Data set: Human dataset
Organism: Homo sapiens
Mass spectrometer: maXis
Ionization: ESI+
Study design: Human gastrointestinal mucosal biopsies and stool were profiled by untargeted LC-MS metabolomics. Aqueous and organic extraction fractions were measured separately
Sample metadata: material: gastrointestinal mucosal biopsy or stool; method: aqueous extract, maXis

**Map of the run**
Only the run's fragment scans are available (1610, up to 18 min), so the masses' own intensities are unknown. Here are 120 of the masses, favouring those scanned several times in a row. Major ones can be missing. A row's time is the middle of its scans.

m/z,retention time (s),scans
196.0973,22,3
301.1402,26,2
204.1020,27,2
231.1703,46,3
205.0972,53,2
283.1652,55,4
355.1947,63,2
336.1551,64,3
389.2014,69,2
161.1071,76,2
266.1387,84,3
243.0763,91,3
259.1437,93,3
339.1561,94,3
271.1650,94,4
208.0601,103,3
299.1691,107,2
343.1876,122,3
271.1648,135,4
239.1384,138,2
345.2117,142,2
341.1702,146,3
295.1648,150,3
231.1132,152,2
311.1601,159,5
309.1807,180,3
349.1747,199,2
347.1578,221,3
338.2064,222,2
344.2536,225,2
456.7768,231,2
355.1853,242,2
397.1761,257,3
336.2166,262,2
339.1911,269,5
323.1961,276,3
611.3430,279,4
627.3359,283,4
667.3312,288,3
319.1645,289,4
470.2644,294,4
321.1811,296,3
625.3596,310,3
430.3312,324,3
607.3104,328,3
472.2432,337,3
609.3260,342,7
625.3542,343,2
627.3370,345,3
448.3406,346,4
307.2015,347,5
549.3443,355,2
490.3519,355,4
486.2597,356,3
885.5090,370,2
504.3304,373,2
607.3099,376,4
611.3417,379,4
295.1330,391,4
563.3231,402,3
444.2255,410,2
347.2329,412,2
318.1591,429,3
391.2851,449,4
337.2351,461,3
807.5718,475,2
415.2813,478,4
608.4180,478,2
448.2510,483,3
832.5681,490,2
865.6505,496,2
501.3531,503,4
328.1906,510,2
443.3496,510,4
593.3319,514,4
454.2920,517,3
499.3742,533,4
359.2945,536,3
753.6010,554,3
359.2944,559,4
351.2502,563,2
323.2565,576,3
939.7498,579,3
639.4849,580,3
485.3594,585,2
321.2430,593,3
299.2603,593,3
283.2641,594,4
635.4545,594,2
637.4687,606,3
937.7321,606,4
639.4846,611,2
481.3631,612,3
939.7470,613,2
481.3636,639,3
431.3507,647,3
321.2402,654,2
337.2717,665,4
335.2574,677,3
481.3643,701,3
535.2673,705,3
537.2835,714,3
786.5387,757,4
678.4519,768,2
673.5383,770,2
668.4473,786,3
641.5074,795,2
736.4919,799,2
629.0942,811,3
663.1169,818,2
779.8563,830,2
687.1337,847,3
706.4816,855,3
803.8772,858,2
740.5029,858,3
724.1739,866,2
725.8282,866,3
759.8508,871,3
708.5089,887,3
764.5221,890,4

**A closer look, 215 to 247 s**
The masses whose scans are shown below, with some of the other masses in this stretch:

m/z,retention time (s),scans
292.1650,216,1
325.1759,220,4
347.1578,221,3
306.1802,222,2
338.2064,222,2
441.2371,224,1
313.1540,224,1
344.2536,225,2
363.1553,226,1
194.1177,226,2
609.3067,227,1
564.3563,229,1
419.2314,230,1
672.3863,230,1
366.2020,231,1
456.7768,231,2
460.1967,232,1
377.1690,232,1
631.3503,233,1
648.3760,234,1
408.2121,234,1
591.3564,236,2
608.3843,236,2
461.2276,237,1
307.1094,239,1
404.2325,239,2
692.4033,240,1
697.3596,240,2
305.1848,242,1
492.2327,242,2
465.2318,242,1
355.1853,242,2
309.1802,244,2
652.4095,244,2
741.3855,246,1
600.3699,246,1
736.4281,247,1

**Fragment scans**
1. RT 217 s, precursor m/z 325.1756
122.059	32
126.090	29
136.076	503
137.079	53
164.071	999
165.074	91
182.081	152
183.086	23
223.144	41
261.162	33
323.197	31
Tentative composition C16H25N2O5+. The call may need more than this one scan.
Annotated peaks: 223.144 = C12H19N2O2+ | 182.081 = C9H12NO3+ | 164.071 = C9H10NO2+ | 136.076 = C8H10NO+

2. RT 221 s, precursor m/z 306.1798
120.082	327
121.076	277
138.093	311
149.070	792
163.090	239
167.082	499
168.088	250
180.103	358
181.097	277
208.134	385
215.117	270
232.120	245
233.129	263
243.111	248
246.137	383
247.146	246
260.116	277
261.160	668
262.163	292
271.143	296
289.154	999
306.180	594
Ion formula C16H24N3O3+; adduct and structure open.
Annotated peaks: 306.180 = C16H24N3O3+ precursor | 289.154 = C16H21N2O3+ | 271.143 = C16H19N2O2+ | 261.160 = C15H21N2O2+ | 260.116 = C14H16N2O3+• | 246.137 = C14H18N2O2+• | 233.129 = C13H17N2O2+ | 232.120 = C13H16N2O2+• | 215.117 = C13H15N2O+ | 208.134 = C12H18NO2+ | 181.097 = C9H13N2O2+ | 180.103 = C10H14NO2+ | 168.088 = C8H12N2O2+• | 167.082 = C8H11N2O2+ | 149.070 = C8H9N2O+ | 121.076 = C7H9N2+

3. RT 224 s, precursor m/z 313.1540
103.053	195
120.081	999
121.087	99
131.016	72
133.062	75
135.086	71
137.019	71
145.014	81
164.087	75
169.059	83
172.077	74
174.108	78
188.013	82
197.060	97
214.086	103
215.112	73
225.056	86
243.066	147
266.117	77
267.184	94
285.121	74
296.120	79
Tentatively Phe-Phe, NC(Cc1ccccc1)C(=O)NC(Cc1ccccc1)C(=O)O or a related isomer (C18H20N2O3, [M+H]+). Likely class: Carboxylic acids and derivatives.
Annotated peaks: 266.117 = C17H16NO2+ | 225.056 = C14H9O3+ | 214.086 = C13H12NO2+ | 197.060 = C13H9O2+ | 172.077 = C11H10NO+ | 120.081 = C8H10N+ | 103.053 = C8H7+

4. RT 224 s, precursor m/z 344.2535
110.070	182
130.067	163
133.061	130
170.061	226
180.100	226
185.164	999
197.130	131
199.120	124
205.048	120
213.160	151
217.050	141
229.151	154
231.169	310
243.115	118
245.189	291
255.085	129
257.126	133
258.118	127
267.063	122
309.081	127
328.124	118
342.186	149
Tentative composition C17H34N3O4+. A better scan would help confirm this.

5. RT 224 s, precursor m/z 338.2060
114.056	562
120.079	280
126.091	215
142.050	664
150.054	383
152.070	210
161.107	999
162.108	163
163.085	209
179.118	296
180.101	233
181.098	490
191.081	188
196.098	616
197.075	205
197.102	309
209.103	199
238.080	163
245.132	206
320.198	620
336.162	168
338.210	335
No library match. Tentative formulas, best first: C17H28N3O4+, score 0.73. If right, neutral C17H27N3O4, [M+H]+. Assuming C17H28N3O4+: assigned product ions: 320.198 C17H26N3O3+, 196.098 C10H14NO3+, 191.081 C10H11N2O2+, 181.098 C9H13N2O2+, 180.101 C10H14NO2+, 179.118 C10H15N2O+, 161.107 C10H13N2+, 152.070 C8H10NO2+, 150.054 C8H8NO2+, 142.050 C6H8NO3+, 126.091 C7H12NO+.

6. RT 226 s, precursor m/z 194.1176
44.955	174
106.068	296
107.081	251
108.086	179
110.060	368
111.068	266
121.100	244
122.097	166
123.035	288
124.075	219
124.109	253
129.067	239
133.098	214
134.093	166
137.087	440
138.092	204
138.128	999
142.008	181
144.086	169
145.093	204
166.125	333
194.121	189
Ion formula C11H16NO2+; adduct and structure open. Much of the strong signal is not assigned to this ion.

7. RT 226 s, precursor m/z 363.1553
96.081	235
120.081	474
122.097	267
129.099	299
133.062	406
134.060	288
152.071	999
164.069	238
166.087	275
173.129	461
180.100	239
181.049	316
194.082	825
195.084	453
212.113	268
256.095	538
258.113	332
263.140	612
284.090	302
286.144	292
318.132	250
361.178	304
C18H23N2O6+; most likely C18H22N2O6 as [M+H]+. No structure assigned. A better scan would help confirm this.
Annotated peaks: 318.132 = C17H20NO5+ | 286.144 = C17H20NO3+ | 263.140 = C14H19N2O3+ | 258.113 = C15H16NO3+ | 256.095 = C15H14NO3+ | 194.082 = C10H12NO3+ | 181.049 = C9H9O4+ | 173.129 = C8H17N2O2+ | 166.087 = C9H12NO2+ | 152.071 = C8H10NO2+ | 134.060 = C8H8NO+ | 122.097 = C8H12N+ | 120.081 = C8H10N+ | 96.081 = C6H10N+

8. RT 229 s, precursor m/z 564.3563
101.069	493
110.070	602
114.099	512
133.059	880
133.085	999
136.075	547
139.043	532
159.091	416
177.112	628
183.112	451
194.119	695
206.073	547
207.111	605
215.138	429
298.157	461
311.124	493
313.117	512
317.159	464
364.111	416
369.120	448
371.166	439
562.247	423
Ion formula C24H54NO13+; adduct and structure open. A better scan would help confirm this.

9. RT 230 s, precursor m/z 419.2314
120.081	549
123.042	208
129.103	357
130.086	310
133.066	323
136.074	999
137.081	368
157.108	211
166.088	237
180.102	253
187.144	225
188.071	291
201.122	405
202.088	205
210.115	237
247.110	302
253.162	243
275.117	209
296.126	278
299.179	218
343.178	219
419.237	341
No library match. No formula scored well. By mass alone: 129.103 C6H13N2O+, 120.081 C8H10N+. Possible markers: 120.081 (phenylalanine immonium).

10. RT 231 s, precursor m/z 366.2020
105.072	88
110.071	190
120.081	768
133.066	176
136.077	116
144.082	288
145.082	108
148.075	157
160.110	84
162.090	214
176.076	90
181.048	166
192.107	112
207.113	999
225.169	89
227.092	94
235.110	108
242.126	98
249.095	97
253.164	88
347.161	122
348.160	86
C18H28N3O5+; most likely C18H27N3O5 as [M+H]+. No structure assigned.
Possible structures for C18H27N3O5 [M+H]+ (probability): Tyr-Ala-Leu, CC(C)CC(NC(=O)C(C)NC(=O)C(N)Cc1ccc(O)cc1)C(=O)O (20%) | Ser-Phe-Ile, CCC(C)C(NC(=O)C(Cc1ccccc1)NC(=O)C(N)CO)C(=O)O (13%) | Ser-Phe-Leu, CC(C)CC(NC(=O)C(Cc1ccccc1)NC(=O)C(N)CO)C(=O)O (11%) | Phe-Ser-Ile, CCC(C)C(NC(=O)C(CO)NC(=O)C(N)Cc1ccccc1)C(=O)O (3%) | Phe-Ser-Leu, CC(C)CC(NC(=O)C(CO)NC(=O)C(N)Cc1ccccc1)C(=O)O (3%) | something else (50%)
Annotated peaks: 227.092 = C11H15O5+ | 207.113 = C11H15N2O2+ | 148.075 = C9H10NO+ | 120.081 = C8H10N+ | 110.071 = C5H8N3+

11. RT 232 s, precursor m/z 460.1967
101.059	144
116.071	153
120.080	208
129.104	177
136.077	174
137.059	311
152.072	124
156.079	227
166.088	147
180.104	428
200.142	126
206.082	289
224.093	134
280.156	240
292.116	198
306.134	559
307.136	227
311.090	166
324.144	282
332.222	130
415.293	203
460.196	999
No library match. No formula scored well. By mass alone: 116.071 C5H10NO2+.

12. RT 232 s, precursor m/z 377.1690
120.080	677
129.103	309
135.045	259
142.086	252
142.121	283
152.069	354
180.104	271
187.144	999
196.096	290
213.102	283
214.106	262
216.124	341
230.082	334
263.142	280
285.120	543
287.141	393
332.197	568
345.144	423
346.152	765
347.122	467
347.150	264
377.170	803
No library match. No formula scored well. Losses from the precursor: CH4O to 345.144. By mass alone: 120.080 C8H10N+. Possible markers: 120.080 (phenylalanine immonium).

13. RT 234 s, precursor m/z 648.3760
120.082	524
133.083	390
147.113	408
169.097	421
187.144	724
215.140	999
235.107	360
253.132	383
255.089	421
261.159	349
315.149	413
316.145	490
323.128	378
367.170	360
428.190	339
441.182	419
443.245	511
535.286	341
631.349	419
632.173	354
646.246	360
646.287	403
Tentative composition C28H58NO15+. A better scan would help confirm this.

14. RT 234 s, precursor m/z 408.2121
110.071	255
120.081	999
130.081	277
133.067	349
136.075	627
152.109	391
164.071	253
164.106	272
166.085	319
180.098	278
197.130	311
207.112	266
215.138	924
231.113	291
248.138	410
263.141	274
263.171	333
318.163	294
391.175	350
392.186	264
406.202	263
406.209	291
Tentative composition C20H30N3O6+.
Possible structures for C20H29N3O6 [M+H]+ (probability): Glu-Ile-Phe, CCC(C)C(NC(=O)C(N)CCC(=O)O)C(=O)NC(Cc1ccccc1)C(=O)O (6%) | Glu-Leu-Phe, CC(C)CC(NC(=O)C(N)CCC(=O)O)C(=O)NC(Cc1ccccc1)C(=O)O (4%) | something else (90%)
Annotated peaks: 263.141 = C17H17N3+• | 248.138 = C13H18N3O2+ | 231.113 = C13H15N2O2+ | 215.138 = C10H19N2O3+ | 207.112 = C11H15N2O2+ | 180.098 = C5H14N3O4+ | 166.085 = C9H12NO2+ | 164.106 = C10H14NO+ | 164.071 = C9H10NO2+ | 120.081 = C8H10N+ | 110.071 = C5H8N3+

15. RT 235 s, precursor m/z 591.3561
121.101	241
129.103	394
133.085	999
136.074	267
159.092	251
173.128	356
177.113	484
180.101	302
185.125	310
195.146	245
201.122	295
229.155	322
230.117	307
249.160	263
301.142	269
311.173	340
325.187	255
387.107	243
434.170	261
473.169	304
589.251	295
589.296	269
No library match. No formula scored well. By mass alone: 159.092 C10H11N2+, 129.103 C6H13N2O+, 121.101 C9H13+. Possible markers: 159.092 (tryptophan immonium).

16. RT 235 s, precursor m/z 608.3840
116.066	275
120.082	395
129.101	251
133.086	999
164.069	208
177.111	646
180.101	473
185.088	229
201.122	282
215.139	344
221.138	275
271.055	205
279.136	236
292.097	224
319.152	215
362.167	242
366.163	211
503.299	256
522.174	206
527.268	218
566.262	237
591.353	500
Tentative composition C26H58NO14+. A better scan would help confirm this.

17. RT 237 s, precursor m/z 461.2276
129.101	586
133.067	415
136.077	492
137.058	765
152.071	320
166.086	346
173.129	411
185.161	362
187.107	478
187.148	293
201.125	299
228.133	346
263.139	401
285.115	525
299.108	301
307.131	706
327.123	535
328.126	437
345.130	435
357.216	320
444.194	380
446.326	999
Tentative composition C24H33N2O7+. A better scan would help confirm this.

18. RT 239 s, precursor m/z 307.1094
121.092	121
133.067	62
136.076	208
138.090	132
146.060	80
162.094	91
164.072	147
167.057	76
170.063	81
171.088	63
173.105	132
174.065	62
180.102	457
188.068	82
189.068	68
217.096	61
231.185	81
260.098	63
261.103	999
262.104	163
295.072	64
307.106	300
Tentative composition C18H15N2O3+. A better scan would help confirm this.
Annotated peaks: 307.106 = C18H15N2O3+ precursor | 261.103 = C17H13N2O+ | 146.060 = C9H8NO+ | 136.076 = C8H10NO+

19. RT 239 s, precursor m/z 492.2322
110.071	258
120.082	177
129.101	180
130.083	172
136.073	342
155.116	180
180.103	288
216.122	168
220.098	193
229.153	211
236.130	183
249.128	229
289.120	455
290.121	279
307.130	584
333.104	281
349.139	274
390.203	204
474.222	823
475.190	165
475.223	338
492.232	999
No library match. No formula scored well. Losses from the precursor: H2O to 474.222. By mass alone: 110.071 C5H8N3+. Possible markers: 110.071 (histidine immonium).

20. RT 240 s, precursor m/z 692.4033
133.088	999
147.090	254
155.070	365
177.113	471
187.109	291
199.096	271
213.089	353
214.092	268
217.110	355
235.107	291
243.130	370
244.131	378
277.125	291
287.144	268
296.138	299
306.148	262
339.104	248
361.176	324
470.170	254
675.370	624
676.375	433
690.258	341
Tentative composition C30H62NO16+. A better scan would help confirm this.
Annotated peaks: 676.375 = C29H58NO16+ | 470.170 = C14H32NO16+ | 306.148 = C20H20NO2+ | 287.144 = C21H19O+ | 217.110 = C13H15NO2+• | 214.092 = C6H16NO7+ | 199.096 = C10H15O4+ | 177.113 = C8H17O4+ | 155.070 = C8H11O3+

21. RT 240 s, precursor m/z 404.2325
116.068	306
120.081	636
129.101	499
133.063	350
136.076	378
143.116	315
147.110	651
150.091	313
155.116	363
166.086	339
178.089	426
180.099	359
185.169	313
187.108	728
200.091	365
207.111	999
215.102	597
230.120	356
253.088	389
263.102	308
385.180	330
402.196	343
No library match. No formula scored well. By mass alone: 136.076 C8H10NO+, 120.081 C8H10N+. Possible markers: 136.076 (tyrosine immonium), 120.081 (phenylalanine immonium).

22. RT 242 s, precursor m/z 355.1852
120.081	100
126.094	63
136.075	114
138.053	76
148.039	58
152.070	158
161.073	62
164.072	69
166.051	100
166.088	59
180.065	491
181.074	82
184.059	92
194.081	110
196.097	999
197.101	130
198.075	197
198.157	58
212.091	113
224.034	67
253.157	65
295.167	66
C17H27N2O6+; most likely C17H26N2O6 as [M+H]+. No structure assigned. A better scan would help confirm this.
Annotated peaks: 295.167 = C15H23N2O4+ | 212.091 = C10H14NO4+ | 196.097 = C10H14NO3+ | 194.081 = C10H12NO3+ | 180.065 = C9H10NO3+ | 152.070 = C8H10NO2+ | 148.039 = C8H6NO2+ | 136.075 = C8H10NO+ | 120.081 = C8H10N+

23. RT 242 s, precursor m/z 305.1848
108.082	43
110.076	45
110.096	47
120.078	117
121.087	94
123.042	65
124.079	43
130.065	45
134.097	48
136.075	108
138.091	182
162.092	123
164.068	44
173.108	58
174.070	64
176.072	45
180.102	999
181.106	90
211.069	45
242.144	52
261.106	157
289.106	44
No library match. Tentative formulas, best first: C17H25N2O3+, score 0.13.

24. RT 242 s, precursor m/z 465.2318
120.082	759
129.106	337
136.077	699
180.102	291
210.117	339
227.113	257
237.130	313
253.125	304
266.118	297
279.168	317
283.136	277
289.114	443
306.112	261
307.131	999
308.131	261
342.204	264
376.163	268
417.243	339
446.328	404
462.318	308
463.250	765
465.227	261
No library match. No formula scored well. By mass alone: 136.077 C8H10NO+, 120.082 C8H10N+. Possible markers: 136.077 (tyrosine immonium), 120.082 (phenylalanine immonium).

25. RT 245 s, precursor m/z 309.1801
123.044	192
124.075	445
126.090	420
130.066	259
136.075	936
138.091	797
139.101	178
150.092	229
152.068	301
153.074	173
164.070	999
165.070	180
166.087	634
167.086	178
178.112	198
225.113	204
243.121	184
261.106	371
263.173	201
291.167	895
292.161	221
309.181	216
Tentative composition C16H25N2O4+.
Annotated peaks: 309.181 = C16H25N2O4+ precursor | 225.113 = C12H17O4+ | 167.086 = C13H11+ | 166.087 = C9H12NO2+ | 165.070 = C13H9+ | 164.070 = C9H10NO2+ | 150.092 = C9H12NO+ | 138.091 = C8H12NO+ | 136.075 = C8H10NO+ | 130.066 = C9H8N+ | 124.075 = C7H10NO+ | 123.044 = C7H7O2+

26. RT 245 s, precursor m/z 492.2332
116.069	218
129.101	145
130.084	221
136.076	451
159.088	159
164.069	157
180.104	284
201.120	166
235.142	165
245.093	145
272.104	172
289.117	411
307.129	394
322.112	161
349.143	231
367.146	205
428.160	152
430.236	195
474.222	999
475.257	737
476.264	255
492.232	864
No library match. No formula scored well. Losses from the precursor: H2O to 474.222. By mass alone: 136.076 C8H10NO+. Possible markers: 136.076 (tyrosine immonium).

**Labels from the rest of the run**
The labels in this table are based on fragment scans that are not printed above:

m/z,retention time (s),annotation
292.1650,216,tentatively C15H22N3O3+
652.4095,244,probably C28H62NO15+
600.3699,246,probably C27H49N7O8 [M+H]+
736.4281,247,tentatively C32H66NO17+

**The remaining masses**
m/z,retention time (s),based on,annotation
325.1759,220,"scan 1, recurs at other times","tentatively C16H25N2O5+ (perhaps background, or a peak's tail)"
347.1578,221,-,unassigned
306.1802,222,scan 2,C16H24N3O3+
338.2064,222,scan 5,unassigned
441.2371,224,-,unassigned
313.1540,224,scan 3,"tentatively Phe-Phe or an isomer, C18H20N2O3 [M+H]+"
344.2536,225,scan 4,tentatively C17H34N3O4+
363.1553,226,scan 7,probably C18H22N2O6 [M+H]+
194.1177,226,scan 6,probably C11H16NO2+ (the spectrum may be mixed)
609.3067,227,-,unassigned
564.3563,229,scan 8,probably C24H54NO13+
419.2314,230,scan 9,unassigned
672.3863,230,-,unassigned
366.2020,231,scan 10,probably C18H27N3O5 [M+H]+
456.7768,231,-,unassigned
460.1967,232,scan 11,unassigned
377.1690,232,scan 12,unassigned
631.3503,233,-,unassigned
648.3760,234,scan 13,tentatively C28H58NO15+
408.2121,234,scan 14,tentatively C20H30N3O6+
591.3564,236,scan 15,unassigned
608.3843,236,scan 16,tentatively C26H58NO14+
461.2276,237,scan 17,tentatively C24H33N2O7+
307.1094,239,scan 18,tentatively C18H15N2O3+
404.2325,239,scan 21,unassigned
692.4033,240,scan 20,tentatively C30H62NO16+
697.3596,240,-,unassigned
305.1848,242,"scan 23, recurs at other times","unassigned (perhaps background, or a peak's tail)"
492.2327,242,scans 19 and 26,unassigned
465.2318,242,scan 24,unassigned
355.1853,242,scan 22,probably C17H26N2O6 [M+H]+
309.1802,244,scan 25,tentatively C16H25N2O4+
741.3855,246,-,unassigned